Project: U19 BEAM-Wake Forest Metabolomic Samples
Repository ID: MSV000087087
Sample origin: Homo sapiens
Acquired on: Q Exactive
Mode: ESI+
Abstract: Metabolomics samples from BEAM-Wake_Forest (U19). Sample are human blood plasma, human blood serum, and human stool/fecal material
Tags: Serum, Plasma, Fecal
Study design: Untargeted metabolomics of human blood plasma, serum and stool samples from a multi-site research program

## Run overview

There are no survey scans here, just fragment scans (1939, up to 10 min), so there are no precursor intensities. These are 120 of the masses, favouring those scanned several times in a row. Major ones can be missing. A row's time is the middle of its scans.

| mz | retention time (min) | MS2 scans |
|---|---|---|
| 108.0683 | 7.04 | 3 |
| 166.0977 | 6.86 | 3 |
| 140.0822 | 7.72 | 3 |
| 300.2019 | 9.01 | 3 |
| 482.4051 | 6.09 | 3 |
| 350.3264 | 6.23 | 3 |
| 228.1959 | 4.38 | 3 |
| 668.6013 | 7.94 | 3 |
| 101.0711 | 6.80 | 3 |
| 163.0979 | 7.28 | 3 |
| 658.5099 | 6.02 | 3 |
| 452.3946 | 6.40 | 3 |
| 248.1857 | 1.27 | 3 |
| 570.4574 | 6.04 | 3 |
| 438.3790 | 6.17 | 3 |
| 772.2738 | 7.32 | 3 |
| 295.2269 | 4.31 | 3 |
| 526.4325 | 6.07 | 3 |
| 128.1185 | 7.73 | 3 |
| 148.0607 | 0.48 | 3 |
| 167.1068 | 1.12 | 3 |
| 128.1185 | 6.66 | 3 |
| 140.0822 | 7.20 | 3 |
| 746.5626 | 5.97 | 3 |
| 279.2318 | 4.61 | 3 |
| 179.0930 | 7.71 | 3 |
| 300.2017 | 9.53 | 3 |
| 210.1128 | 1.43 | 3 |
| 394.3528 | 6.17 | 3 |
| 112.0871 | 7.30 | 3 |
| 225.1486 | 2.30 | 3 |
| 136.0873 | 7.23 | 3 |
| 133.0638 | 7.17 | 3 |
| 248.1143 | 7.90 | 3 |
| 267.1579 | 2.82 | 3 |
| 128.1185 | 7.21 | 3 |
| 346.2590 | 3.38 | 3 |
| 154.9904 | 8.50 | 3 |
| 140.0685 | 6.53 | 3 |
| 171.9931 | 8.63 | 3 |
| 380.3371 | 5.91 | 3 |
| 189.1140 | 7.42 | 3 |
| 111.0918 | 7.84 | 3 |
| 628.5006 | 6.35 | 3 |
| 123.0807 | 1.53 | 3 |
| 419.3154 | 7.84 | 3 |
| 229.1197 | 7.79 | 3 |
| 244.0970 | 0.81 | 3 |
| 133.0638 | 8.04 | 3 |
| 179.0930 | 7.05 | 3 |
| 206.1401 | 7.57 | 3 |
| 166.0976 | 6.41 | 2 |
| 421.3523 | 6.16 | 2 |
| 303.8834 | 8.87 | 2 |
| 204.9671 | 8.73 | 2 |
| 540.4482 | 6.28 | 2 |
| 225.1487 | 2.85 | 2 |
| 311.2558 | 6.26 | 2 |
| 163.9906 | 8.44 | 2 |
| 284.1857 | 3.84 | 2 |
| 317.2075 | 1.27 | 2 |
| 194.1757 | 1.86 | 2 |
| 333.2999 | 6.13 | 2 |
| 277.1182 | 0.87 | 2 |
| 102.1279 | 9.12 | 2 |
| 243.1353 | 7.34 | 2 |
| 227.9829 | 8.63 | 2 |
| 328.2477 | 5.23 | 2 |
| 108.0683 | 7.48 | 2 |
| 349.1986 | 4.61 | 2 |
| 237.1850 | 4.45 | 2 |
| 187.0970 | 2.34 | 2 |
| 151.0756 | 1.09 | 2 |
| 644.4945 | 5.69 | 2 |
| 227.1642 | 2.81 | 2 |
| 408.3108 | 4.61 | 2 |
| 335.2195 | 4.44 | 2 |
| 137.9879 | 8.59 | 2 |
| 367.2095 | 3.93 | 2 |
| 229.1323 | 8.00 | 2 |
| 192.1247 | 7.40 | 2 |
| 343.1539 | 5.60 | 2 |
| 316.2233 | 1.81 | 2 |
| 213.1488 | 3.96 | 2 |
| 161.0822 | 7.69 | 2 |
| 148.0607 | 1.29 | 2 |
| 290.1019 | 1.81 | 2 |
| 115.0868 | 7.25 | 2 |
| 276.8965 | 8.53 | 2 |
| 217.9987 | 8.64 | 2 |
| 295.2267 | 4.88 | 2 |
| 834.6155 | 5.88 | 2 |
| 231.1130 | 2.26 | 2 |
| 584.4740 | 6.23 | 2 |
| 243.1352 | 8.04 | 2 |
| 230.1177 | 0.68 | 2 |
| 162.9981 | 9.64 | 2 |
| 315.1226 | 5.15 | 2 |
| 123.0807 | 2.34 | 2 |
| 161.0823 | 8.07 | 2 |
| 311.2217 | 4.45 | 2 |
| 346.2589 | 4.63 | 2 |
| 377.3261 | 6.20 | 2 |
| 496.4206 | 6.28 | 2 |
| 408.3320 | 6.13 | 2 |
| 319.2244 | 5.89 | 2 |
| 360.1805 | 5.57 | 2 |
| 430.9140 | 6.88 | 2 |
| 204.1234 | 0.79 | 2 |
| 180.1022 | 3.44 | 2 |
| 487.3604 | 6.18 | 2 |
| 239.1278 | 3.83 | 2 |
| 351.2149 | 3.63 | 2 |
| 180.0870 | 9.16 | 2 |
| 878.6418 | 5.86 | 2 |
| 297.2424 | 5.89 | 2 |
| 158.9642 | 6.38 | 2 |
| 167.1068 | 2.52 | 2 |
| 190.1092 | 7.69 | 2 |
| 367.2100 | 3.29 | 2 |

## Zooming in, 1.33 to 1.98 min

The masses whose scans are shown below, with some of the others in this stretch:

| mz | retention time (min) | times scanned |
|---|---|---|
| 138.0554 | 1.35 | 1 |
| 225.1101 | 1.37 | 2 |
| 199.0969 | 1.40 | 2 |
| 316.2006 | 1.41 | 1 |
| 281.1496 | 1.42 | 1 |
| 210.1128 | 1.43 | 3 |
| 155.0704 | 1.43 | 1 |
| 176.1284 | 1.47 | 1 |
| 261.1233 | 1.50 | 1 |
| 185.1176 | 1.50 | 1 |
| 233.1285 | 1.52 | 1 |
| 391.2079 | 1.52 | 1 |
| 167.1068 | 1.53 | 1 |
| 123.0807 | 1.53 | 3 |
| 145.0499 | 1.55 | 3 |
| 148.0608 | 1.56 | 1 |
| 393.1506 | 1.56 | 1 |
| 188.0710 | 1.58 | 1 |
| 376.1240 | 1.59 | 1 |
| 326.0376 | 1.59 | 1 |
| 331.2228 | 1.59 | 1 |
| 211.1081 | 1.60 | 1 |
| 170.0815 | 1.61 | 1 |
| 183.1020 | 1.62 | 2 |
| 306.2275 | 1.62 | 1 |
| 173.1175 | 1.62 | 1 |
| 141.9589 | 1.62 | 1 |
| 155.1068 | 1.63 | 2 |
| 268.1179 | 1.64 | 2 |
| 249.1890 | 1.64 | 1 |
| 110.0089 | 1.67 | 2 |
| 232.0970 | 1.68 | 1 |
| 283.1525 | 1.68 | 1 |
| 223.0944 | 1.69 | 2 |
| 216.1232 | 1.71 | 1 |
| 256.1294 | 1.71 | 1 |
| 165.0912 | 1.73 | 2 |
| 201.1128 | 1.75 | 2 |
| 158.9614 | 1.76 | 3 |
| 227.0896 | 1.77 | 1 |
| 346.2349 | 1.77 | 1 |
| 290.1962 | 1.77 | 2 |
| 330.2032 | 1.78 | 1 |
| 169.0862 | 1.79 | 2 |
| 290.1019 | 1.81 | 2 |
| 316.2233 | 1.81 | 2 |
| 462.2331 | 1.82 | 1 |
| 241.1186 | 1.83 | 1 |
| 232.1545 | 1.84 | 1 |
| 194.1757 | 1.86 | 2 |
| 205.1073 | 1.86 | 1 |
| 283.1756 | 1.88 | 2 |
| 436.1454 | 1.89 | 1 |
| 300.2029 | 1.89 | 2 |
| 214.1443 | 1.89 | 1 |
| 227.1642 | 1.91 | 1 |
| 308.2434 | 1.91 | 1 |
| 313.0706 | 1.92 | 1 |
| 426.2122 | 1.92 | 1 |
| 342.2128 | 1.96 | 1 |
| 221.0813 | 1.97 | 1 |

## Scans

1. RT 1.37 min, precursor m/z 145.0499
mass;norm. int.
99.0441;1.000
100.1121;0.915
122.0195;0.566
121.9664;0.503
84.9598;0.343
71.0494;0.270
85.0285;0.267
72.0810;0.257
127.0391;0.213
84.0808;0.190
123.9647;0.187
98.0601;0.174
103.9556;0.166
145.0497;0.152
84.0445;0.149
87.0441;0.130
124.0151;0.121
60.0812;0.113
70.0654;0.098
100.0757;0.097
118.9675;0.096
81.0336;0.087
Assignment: Losses from the precursor: H2O to 127.0391, CH2O2 to 99.0441, C2H4O2 to 85.0285, C2H2O3 to 71.0494. Low-mass fragments fit 127.0391 C6H7O3+, 99.0441 C5H7O2+, 87.0441 C4H7O2+, 85.0285 C4H5O2+, 84.0445 C4H6NO+, 81.0336 C5H5O+, 71.0494 C4H7O+. Often a marker: 85.0285 (the acylcarnitine marker); isomers are possible.

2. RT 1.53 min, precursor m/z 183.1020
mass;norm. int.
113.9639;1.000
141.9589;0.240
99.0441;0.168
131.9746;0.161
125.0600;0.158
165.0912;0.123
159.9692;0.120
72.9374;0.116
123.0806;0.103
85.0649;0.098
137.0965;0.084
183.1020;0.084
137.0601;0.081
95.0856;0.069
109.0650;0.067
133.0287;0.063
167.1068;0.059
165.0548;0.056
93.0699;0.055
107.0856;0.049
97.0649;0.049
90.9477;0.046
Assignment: Likely formula C10H14O3 ([M+H]+, ion C10H15O3+). Some main peaks are unassigned, so the spectrum may be mixed.

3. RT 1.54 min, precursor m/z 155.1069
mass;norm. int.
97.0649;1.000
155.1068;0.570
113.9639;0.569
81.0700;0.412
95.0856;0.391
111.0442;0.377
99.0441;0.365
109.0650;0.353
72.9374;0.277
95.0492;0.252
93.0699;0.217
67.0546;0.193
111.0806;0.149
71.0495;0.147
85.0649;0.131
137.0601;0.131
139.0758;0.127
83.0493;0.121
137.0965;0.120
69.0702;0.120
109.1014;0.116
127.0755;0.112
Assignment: Likely formula C9H14O2 ([M+H]+, ion C9H15O2+). (p = 0.88).
Peak formulas, by exact mass:
- 155.1068 = precursor
- 139.0758 = C8H11O2+ loss of CH4
- 137.0965 = C9H13O+ loss of H2O
- 127.0755 = C7H11O2+ loss of C2H4
- 111.0806 = C7H11O+ loss of C2H4O
- 111.0442 = C6H7O2+ loss of C3H8
- 109.1014 = C8H13+ loss of CH2O2
- 109.0650 = C7H9O+ loss of C2H6O
- 99.0441 = C5H7O2+ loss of C4H8
- 97.0649 = C6H9O+ loss of C3H6O
- 95.0856 = C7H11+ loss of C2H4O2
- 95.0492 = C6H7O+ loss of C3H8O
- 93.0699 = C7H9+ loss of C2H6O2
- 85.0649 = C5H9O+ loss of C4H6O
- 83.0493 = C5H7O+ loss of C4H8O
- 81.0700 = C6H9+ loss of C3H6O2
- 71.0495 = C4H7O+ loss of C5H8O
- 69.0702 = C5H9+ loss of C4H6O2
- 67.0546 = C5H7+ loss of C4H8O2

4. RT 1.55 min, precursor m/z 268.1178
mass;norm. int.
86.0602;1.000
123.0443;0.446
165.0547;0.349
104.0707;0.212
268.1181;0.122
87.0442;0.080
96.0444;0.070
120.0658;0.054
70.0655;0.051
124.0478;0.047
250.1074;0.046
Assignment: Likely formula C13H17NO5 ([M+H]+, ion C13H18NO5+). (p = 0.96).
Peak formulas, by exact mass:
- 268.1181 = precursor
- 250.1074 = C13H16NO4+ loss of H2O
- 165.0547 = C9H9O3+
- 123.0443 = C7H7O2+
- 120.0658 = C4H10NO3+
- 104.0707 = C4H10NO2+
- 96.0444 = C5H6NO+
- 87.0442 = C4H7O2+
- 86.0602 = C4H8NO+
- 70.0655 = C4H8N+
Structure candidates for C13H17NO5 [M+H]+, most likely first:
- O=C(O)CCCNC(=O)CCc1ccc(O)c(O)c1 (in silico) 22%
- not listed 78%

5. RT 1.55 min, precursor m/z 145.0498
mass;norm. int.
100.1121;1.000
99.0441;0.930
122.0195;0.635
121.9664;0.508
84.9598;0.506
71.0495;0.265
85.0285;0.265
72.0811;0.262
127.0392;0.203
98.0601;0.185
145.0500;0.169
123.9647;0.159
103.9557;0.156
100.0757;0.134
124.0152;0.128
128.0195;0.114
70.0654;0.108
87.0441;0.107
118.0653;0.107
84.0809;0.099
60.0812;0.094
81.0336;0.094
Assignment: Losses from the precursor: H2O to 127.0392, CH2O2 to 99.0441, C2H4O2 to 85.0285, C2H2O3 to 71.0495. Low-mass fragments fit 127.0392 C6H7O3+, 99.0441 C5H7O2+, 87.0441 C4H7O2+, 85.0285 C4H5O2+, 81.0336 C5H5O+, 71.0495 C4H7O+. Often a marker: 85.0285 (the acylcarnitine marker); isomers are possible.

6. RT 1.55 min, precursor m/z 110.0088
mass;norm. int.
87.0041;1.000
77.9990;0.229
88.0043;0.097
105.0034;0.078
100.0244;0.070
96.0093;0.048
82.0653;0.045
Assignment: Probably not a sample metabolite as such: magnesium adduct ion, MgC3H4NO2+. (p = 0.94)

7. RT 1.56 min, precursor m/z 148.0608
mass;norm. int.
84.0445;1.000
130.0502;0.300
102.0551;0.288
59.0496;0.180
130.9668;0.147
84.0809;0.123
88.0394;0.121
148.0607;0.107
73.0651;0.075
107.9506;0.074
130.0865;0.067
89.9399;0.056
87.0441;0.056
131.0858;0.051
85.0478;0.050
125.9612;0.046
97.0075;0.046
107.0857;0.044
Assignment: Likely glutamic acid, NC(CCC(=O)O)C(=O)O (C5H9NO4, [M+H]+). (p = 0.89). Likely class: Carboxylic acids and derivatives.
Peak formulas, by exact mass:
- 148.0607 = precursor
- 130.0502 = C5H8NO3+ loss of H2O
- 102.0551 = C4H8NO2+ loss of CH2O2
- 88.0394 = C3H6NO2+ loss of C2H4O2
- 87.0441 = C4H7O2+ loss of CH3NO2
- 84.0445 = C4H6NO+ loss of CH2O2 + H2O
- 73.0651 = C4H9O+ loss of CHNO3
- 59.0496 = C3H7O+ loss of C2H3NO3
Structure candidates for C5H9NO4 [M+H]+, most likely first:
- glutamic acid, NC(CCC(=O)O)C(=O)O 89%
- not listed 11%

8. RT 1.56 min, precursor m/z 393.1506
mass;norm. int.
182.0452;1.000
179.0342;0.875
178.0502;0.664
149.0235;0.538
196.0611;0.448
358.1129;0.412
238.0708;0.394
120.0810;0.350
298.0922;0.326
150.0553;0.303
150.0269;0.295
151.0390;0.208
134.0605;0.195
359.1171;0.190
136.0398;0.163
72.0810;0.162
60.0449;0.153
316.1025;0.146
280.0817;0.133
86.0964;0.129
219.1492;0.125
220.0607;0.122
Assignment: Likely formula C15H21NO10 ([M+NH4]+, ion C15H25N2O10+). (p = 0.98).
Peak formulas, by exact mass:
- 358.1129 = C15H20NO9+ loss of H2O + NH3
- 316.1025 = C13H18NO8+ loss of C2H7NO2
- 298.0922 = C13H16NO7+
- 280.0817 = C13H14NO6+
- 219.1492 = C13H19N2O+
- 196.0611 = C9H10NO4+
- 182.0452 = C8H8NO4+
- 179.0342 = C9H7O4+
- 178.0502 = C9H8NO3+
- 151.0390 = C8H7O3+
- 150.0553 = C8H8NO2+
- 149.0235 = C8H5O3+
- 136.0398 = C7H6NO2+
- 134.0605 = C8H8NO+
- 120.0810 = C8H10N+
- 86.0964 = C5H12N+
- 72.0810 = C4H10N+
- 60.0449 = C2H6NO+
Structure candidates for C15H21NO10 [M+NH4]+, most likely first:
- CC(=O)NC1C(OC(C)=O)CC2(O)OC1C(C(O)COC(C)=O)OC2=O 7%
- CC(=O)NC1C(O)C=C(C(=O)O)OC1C(OC(C)=O)C(O)COC(C)=O (in silico) 7%
- CC(=O)NC1C(O)C=C(C(=O)O)OC1C(O)C(COC(C)=O)OC(C)=O (in silico) 3%
- not listed 83%

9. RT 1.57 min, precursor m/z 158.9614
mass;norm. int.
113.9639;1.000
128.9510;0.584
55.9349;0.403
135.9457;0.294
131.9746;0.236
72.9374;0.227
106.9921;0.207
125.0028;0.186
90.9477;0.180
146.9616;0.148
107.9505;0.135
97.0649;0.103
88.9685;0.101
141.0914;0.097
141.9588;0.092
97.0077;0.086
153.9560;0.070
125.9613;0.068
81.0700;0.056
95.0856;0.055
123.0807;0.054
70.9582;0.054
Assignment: Reads as salt cluster ion. (p = 0.80)

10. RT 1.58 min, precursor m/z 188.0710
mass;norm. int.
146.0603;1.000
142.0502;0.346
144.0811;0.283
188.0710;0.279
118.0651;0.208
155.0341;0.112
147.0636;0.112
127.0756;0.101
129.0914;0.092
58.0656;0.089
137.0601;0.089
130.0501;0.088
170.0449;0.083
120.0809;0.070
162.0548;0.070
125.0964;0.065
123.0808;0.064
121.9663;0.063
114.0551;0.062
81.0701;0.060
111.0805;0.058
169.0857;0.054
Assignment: Ion formula probably C11H10NO2+. (p = 0.86).
Peak formulas, by exact mass:
- 188.0710 = precursor
- 162.0548 = C9H8NO2+ loss of C2H2
- 146.0603 = C9H8NO+ loss of C2H2O
- 144.0811 = C10H10N+ loss of CO2
- 118.0651 = C8H8N+ loss of C3H2O2

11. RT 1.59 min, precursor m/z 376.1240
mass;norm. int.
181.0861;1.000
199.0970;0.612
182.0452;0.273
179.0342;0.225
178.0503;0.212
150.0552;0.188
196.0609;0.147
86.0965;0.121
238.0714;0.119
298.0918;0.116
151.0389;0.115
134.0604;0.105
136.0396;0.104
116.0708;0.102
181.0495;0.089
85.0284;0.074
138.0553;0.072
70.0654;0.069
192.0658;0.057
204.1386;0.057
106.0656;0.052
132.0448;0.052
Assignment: Comes out with scan 8, and the two masses fit one molecule, C15H21NO10, as [M+NH4]+ there and [M+H]+ here. The ion is then C15H22NO10+.
Peak formulas, by exact mass:
- 298.0918 = C13H16NO7+ loss of C2H6O3
- 238.0714 = C11H12NO5+
- 199.0970 = C10H15O4+
- 196.0609 = C9H10NO4+
- 192.0658 = C10H10NO3+
- 182.0452 = C8H8NO4+
- 181.0861 = C10H13O3+
- 181.0495 = C9H9O4+
- 179.0342 = C9H7O4+
- 178.0503 = C9H8NO3+
- 151.0389 = C8H7O3+
- 150.0552 = C8H8NO2+
- 138.0553 = C7H8NO2+
- 136.0396 = C7H6NO2+
- 134.0604 = C8H8NO+
- 132.0448 = C8H6NO+
- 116.0708 = C5H10NO2+
- 106.0656 = C7H8N+
- 86.0965 = C5H12N+
- 85.0284 = C4H5O2+
- 70.0654 = C4H8N+

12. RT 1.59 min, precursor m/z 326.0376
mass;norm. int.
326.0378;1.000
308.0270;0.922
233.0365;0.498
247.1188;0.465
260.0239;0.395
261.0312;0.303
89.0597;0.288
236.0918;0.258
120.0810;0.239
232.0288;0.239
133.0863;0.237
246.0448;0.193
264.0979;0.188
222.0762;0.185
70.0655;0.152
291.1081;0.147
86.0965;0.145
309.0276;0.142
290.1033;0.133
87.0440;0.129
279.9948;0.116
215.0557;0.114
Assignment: Likely Urothion, CSc1c(C(O)CO)sc2nc3nc(N)[nH]c(=O)c3nc12 (C11H11N5O3S2, [M+H]+). (p = 0.72). Likely class: Pteridines and derivatives.
Peak formulas, by exact mass:
- 326.0378 = precursor
- 308.0270 = C11H10N5O2S2+ loss of H2O
- 261.0312 = C10H7N5O2S+•
- 260.0239 = C10H6N5O2S+
- 246.0448 = C10H8N5OS+ loss of CH4O2S
- 233.0365 = C9H7N5OS+•
- 232.0288 = C9H6N5OS+ loss of C2H6O2S
- 215.0557 = C10H7N4O2+
- 120.0810 = C8H10N+
- 87.0440 = C4H7O2+
- 70.0655 = C4H8N+
Structure candidates for C11H11N5O3S2 [M+H]+, most likely first:
- Urothion, CSc1c(C(O)CO)sc2nc3nc(N)[nH]c(=O)c3nc12 72%
- not listed 28%

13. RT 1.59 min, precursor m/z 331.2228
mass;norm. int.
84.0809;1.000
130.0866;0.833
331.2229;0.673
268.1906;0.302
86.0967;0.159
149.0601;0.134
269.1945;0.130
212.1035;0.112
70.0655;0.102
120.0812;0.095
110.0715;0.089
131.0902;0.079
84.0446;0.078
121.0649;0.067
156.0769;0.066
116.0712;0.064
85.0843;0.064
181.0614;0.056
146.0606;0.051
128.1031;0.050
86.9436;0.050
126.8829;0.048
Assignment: Ion formula probably C16H31N2O5+. (p = 0.59).
Peak formulas, by exact mass:
- 331.2229 = precursor
- 268.1906 = C15H26NO3+ loss of CH5NO2
- 181.0614 = C8H9N2O3+
- 149.0601 = C9H9O2+
- 146.0606 = C9H8NO+
- 130.0866 = C6H12NO2+
- 121.0649 = C8H9O+
- 120.0812 = C8H10N+
- 116.0712 = C5H10NO2+
- 86.0967 = C5H12N+
- 84.0809 = C5H10N+
- 84.0446 = C4H6NO+
- 70.0655 = C4H8N+

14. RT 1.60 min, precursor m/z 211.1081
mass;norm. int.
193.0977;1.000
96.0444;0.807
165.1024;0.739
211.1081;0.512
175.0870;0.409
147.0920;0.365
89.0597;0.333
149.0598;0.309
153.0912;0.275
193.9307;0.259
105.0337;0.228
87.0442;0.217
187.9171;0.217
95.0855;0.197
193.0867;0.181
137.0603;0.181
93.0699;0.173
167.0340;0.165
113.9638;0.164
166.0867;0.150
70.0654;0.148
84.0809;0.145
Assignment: Likely formula C10H14N2O3 ([M+H]+, ion C10H15N2O3+). (p = 0.84).
Peak formulas, by exact mass:
- 211.1081 = precursor
- 193.0977 = C10H13N2O2+ loss of H2O
- 175.0870 = C10H11N2O+ loss of 2 H2O
- 166.0867 = C9H12NO2+ loss of CH3NO
- 165.1024 = C9H13N2O+ loss of CH2O2
- 153.0912 = C9H13O2+ loss of CH2N2O
- 149.0598 = C9H9O2+ loss of CH6N2O
- 147.0920 = C9H11N2+ loss of CH2O2 + H2O
- 137.0603 = C8H9O2+ loss of C2H6N2O
- 105.0337 = C7H5O+
- 96.0444 = C5H6NO+
- 95.0855 = C7H11+
- 93.0699 = C7H9+
- 89.0597 = C4H9O2+
- 87.0442 = C4H7O2+
- 84.0809 = C5H10N+
- 70.0654 = C4H8N+
Structure candidates for C10H14N2O3 [M+H]+, most likely first:
- Pelopurin A, O=C1C2CCCN2C(=O)C2(O)CCCN12 28%
- not listed 72%

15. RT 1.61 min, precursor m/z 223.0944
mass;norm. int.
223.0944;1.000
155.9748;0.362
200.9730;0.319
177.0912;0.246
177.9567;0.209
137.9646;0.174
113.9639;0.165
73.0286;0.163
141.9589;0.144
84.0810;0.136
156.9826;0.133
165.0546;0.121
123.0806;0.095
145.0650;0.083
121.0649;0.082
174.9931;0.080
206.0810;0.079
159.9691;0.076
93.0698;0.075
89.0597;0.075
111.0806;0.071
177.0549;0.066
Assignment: Low-mass fragments fit 123.0806 C8H11O+, 111.0806 C7H11O+, 93.0698 C7H9+, 89.0597 C4H9O2+, 84.0810 C5H10N+, 73.0286 C3H5O2+. Often a marker: 89.0597 (polyethylene glycol unit), 84.0810 (lysine or pipecolate immonium); isomers are possible.

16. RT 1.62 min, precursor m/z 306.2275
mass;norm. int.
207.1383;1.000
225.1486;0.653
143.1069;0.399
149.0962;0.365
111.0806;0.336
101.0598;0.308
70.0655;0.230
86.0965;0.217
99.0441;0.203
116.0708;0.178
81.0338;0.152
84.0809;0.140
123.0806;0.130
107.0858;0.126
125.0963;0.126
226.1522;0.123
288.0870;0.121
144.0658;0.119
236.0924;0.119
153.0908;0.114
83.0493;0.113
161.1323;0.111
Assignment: Ion formula probably C15H32NO5+. (p = 0.77).
Peak formulas, by exact mass:
- 225.1486 = C13H21O3+
- 207.1383 = C13H19O2+
- 161.1323 = C12H17+
- 153.0908 = C9H13O2+
- 149.0962 = C10H13O+
- 143.1069 = C8H15O2+
- 125.0963 = C8H13O+
- 123.0806 = C8H11O+
- 111.0806 = C7H11O+
- 107.0858 = C8H11+
- 101.0598 = C5H9O2+
- 99.0441 = C5H7O2+
- 83.0493 = C5H7O+
- 81.0338 = C5H5O+

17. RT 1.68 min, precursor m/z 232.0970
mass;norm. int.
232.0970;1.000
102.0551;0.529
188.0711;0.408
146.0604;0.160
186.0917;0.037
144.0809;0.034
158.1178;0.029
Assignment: Ion formula C13H14NO3+; adduct and structure open. (p = 0.93).
Peak formulas, by exact mass:
- 232.0970 = precursor
- 188.0711 = C11H10NO2+ loss of C2H4O
- 186.0917 = C12H12NO+ loss of CH2O2
- 146.0604 = C9H8NO+ loss of C4H6O2
- 144.0809 = C10H10N+ loss of C3H4O3
- 102.0551 = C4H8NO2+

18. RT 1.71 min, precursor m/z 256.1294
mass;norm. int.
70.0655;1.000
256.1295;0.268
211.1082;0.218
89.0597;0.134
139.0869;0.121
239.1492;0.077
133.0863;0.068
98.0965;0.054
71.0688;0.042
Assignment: Ion formula C11H18N3O4+; adduct and structure open. (p = 0.90).
Peak formulas, by exact mass:
- 256.1295 = precursor
- 211.1082 = C10H15N2O3+ loss of CH3NO
- 139.0869 = C7H11N2O+
- 133.0863 = C6H13O3+
- 98.0965 = C6H12N+
- 89.0597 = C4H9O2+
- 70.0655 = C4H8N+

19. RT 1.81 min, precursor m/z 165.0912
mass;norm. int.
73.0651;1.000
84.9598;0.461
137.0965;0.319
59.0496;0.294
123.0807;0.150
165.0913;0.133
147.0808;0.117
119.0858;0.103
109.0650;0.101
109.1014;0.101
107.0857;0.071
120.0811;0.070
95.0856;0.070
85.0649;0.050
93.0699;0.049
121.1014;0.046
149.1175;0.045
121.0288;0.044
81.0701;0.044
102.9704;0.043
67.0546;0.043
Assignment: Ion formula C10H13O2+; adduct and structure open. May be an in-source fragment. (p = 1.00).
Peak formulas, by exact mass:
- 165.0913 = precursor
- 147.0808 = C10H11O+ loss of H2O
- 137.0965 = C9H13O+ loss of CO
- 123.0807 = C8H11O+ loss of C2H2O
- 121.1014 = C9H13+ loss of CO2
- 121.0288 = C7H5O2+ loss of C3H8
- 119.0858 = C9H11+ loss of CH2O2
- 109.1014 = C8H13+ loss of C2O2
- 109.0650 = C7H9O+ loss of C3H4O
- 107.0857 = C8H11+ loss of C2H2O2
- 95.0856 = C7H11+ loss of C3H2O2
- 93.0699 = C7H9+ loss of C3H4O2
- 85.0649 = C5H9O+ loss of C5H4O
- 81.0701 = C6H9+ loss of C4H4O2
- 73.0651 = C4H9O+ loss of C6H4O
- 67.0546 = C5H7+ loss of C5H6O2
- 59.0496 = C3H7O+

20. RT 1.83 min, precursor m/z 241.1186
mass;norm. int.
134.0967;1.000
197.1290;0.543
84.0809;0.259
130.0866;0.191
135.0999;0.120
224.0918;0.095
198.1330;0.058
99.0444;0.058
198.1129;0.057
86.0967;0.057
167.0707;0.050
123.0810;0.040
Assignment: Likely formula C11H16N2O4 ([M+H]+, ion C11H17N2O4+). (p = 0.89). Likely class: Carboxylic acids and derivatives.
Peak formulas, by exact mass:
- 224.0918 = C11H14NO4+ loss of NH3
- 198.1129 = C10H16NO3+ loss of HNCO
- 197.1290 = C10H17N2O2+ loss of CO2
- 167.0707 = C9H11O3+ loss of C2H6N2O
- 134.0967 = C9H12N+
- 130.0866 = C6H12NO2+
- 123.0810 = C8H11O+
- 99.0444 = C5H7O2+
- 86.0967 = C5H12N+
- 84.0809 = C5H10N+
Structure candidates for C11H16N2O4 [M+H]+, most likely first:
- NC(CCCCn1cccc1C(=O)O)C(=O)O (in silico) 12%
- not listed 88%

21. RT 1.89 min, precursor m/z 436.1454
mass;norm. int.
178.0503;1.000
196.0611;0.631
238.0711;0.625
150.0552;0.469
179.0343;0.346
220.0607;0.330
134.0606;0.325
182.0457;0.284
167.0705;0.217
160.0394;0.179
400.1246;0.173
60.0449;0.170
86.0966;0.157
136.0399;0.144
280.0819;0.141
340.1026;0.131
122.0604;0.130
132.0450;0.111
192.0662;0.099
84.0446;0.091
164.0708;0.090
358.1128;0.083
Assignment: Ion formula C17H26NO12+; adduct and structure open. (p = 1.00).
Peak formulas, by exact mass:
- 400.1246 = C17H22NO10+ loss of 2 H2O
- 358.1128 = C15H20NO9+ loss of C2H6O3
- 340.1026 = C15H18NO8+
- 238.0711 = C11H12NO5+
- 220.0607 = C11H10NO4+
- 196.0611 = C9H10NO4+
- 192.0662 = C10H10NO3+
- 182.0457 = C8H8NO4+
- 179.0343 = C9H7O4+
- 178.0503 = C9H8NO3+
- 167.0705 = C9H11O3+
- 164.0708 = C9H10NO2+
- 160.0394 = C9H6NO2+
- 150.0552 = C8H8NO2+
- 136.0399 = C7H6NO2+
- 134.0606 = C8H8NO+
- 132.0450 = C8H6NO+
- 122.0604 = C7H8NO+
- 86.0966 = C5H12N+
- 84.0446 = C4H6NO+
- 60.0449 = C2H6NO+

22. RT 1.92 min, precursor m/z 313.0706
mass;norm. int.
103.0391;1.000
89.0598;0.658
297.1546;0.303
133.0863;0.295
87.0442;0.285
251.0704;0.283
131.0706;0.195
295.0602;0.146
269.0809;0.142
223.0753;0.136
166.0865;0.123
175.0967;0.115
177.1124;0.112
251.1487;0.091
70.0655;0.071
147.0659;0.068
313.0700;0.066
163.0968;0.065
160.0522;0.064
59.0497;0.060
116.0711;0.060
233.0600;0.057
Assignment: Likely formula C17H12O6 ([M+H]+, ion C17H13O6+).

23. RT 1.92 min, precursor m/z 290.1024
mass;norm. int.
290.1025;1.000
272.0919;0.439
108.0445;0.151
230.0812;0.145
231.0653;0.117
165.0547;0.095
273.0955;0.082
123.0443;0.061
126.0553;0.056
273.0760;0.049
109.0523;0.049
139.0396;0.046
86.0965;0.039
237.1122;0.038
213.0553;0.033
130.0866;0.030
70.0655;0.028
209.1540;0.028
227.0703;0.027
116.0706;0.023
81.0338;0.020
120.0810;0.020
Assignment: Ion formula C15H16NO5+; adduct and structure open. (p = 0.99).
Peak formulas, by exact mass:
- 290.1025 = precursor
- 273.0760 = C15H13O5+ loss of NH3
- 272.0919 = C15H14NO4+ loss of H2O
- 231.0653 = C13H11O4+ loss of C2H5NO
- 230.0812 = C13H12NO3+ loss of C2H4O2
- 227.0703 = C14H11O3+ loss of CH5NO2
- 213.0553 = C13H9O3+ loss of C2H7NO2
- 165.0547 = C9H9O3+
- 139.0396 = C7H7O3+
- 126.0553 = C6H8NO2+
- 123.0443 = C7H7O2+
- 120.0810 = C8H10N+
- 116.0706 = C5H10NO2+
- 109.0523 = C6H7NO+•
- 108.0445 = C6H6NO+
- 81.0338 = C5H5O+
- 70.0655 = C4H8N+

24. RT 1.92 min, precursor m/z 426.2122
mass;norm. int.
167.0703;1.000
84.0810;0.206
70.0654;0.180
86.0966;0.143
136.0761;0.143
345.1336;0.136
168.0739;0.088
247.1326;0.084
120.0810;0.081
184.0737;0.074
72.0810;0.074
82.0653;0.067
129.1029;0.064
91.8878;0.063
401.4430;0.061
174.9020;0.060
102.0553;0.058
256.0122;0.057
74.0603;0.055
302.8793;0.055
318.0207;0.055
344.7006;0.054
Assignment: Ion formula C21H32NO8+; adduct and structure open. (p = 0.96).
Peak formulas, by exact mass:
- 345.1336 = C19H21O6+
- 247.1326 = C15H19O3+
- 167.0703 = C9H11O3+

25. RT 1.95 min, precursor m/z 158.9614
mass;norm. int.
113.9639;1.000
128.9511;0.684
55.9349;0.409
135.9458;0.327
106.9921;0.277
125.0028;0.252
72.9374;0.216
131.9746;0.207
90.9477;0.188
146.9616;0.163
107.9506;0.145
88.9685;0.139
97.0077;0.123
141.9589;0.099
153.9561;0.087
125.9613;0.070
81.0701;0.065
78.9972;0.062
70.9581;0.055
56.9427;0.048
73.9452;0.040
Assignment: Reads as salt cluster ion. (p = 0.80)

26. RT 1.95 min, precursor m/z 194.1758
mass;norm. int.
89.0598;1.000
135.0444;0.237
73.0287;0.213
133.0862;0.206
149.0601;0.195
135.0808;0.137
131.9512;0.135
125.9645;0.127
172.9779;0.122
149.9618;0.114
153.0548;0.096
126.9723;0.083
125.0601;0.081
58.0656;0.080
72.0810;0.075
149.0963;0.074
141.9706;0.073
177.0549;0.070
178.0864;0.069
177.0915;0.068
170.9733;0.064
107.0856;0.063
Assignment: No confident match or formula.

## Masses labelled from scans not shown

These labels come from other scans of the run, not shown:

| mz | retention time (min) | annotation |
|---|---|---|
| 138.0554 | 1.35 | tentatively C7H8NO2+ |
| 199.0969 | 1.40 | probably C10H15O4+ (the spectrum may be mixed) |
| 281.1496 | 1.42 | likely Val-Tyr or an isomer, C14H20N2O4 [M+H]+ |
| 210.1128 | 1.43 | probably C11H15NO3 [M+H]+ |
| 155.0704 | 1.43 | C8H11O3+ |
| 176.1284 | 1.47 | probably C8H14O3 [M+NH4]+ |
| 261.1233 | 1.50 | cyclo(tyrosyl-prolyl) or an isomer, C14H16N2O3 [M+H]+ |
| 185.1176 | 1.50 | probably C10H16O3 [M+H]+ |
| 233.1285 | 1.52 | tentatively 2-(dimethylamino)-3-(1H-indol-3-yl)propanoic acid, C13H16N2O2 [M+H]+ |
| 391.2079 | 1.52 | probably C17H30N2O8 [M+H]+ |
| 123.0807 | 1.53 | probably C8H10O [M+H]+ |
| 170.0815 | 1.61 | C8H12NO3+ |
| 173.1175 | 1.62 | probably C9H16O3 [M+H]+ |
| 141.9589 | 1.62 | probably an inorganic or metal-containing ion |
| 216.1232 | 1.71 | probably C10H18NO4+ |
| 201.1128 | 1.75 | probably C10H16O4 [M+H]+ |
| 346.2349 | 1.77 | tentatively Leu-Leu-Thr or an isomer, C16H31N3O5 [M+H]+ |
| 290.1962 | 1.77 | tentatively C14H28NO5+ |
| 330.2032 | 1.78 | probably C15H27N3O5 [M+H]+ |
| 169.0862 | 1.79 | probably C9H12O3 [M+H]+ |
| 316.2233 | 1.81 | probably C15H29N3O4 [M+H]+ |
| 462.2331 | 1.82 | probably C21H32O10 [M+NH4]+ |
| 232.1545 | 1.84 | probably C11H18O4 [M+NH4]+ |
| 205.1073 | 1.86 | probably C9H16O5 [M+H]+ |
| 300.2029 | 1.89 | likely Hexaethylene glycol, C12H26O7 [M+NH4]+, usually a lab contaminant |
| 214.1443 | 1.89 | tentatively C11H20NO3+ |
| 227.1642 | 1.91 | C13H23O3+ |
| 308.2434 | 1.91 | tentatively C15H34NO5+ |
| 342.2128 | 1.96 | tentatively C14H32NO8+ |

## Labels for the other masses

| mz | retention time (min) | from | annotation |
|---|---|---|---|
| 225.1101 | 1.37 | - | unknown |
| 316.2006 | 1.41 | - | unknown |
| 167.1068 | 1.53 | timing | probably [M+H-H2O]+ of the molecule that gives 185.1176 (C10H16O3) |
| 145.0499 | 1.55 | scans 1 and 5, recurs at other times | unknown (perhaps background, or a peak's tail) |
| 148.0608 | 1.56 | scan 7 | likely glutamic acid, C5H9NO4 [M+H]+ |
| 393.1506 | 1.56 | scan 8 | probably C15H21NO10 [M+NH4]+ |
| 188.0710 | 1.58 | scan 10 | tentatively C11H10NO2+ |
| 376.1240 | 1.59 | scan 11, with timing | probably [M+H]+ of the molecule that gives 393.1506 (C15H21NO10) |
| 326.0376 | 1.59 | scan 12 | likely Urothion, C11H11N5O3S2 [M+H]+ |
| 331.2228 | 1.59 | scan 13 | tentatively C16H31N2O5+ |
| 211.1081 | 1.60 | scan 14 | probably C10H14N2O3 [M+H]+ |
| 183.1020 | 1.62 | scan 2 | probably C10H14O3 [M+H]+ (the spectrum may be mixed) |
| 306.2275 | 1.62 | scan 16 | tentatively C15H32NO5+ |
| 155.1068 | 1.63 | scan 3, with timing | probably [M+H-H2O]+ of the molecule that gives 173.1175 (C9H16O3) |
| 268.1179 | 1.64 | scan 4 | probably C13H17NO5 [M+H]+ |
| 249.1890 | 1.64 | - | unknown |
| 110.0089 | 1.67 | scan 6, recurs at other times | probably a magnesium adduct ion (perhaps background, or a peak's tail) |
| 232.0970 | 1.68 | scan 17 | C13H14NO3+ |
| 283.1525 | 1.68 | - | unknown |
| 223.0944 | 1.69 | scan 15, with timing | probably [M+Na]+ of the molecule that gives 201.1128 (C10H16O4) |
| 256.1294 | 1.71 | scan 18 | C11H18N3O4+ |
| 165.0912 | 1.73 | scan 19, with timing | probably [M+H-2H2O]+ of the molecule that gives 201.1128 (C10H16O4) |
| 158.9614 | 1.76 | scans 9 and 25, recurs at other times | probably a salt cluster ion (perhaps background, or a peak's tail) |
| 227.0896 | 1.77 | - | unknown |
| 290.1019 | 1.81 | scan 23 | C15H16NO5+ |
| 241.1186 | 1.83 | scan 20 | probably C11H16N2O4 [M+H]+ |
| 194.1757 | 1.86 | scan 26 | unknown |
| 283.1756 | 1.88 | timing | probably [M+H]+ of the molecule that gives 300.2029 (likely Hexaethylene glycol), usually a lab contaminant |
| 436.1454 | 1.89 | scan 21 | C17H26NO12+ |
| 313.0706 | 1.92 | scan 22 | probably C17H12O6 [M+H]+ |
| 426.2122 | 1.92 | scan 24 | C21H32NO8+ |
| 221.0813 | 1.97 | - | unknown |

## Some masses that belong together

- At 1.50 min, 2 masses probably come from one molecule, C10H16O3: 185.1176 [M+H]+ and 167.1068 [M+H-H2O]+.
- At 1.56 min, 2 masses probably come from one molecule, C15H21NO10: 393.1506 [M+NH4]+ and 376.1240 [M+H]+.
- At 1.62 min, 2 masses probably come from one molecule, C9H16O3: 173.1175 [M+H]+ and 155.1068 [M+H-H2O]+.
- At 1.75 min, 3 masses probably come from one molecule, C10H16O4: 201.1128 [M+H]+, 223.0944 [M+Na]+ and 165.0912 [M+H-2H2O]+.
- At 1.89 min, 2 masses probably come from one molecule, likely Hexaethylene glycol (C12H26O7), usually a lab contaminant: 300.2029 [M+NH4]+ and 283.1756 [M+H]+.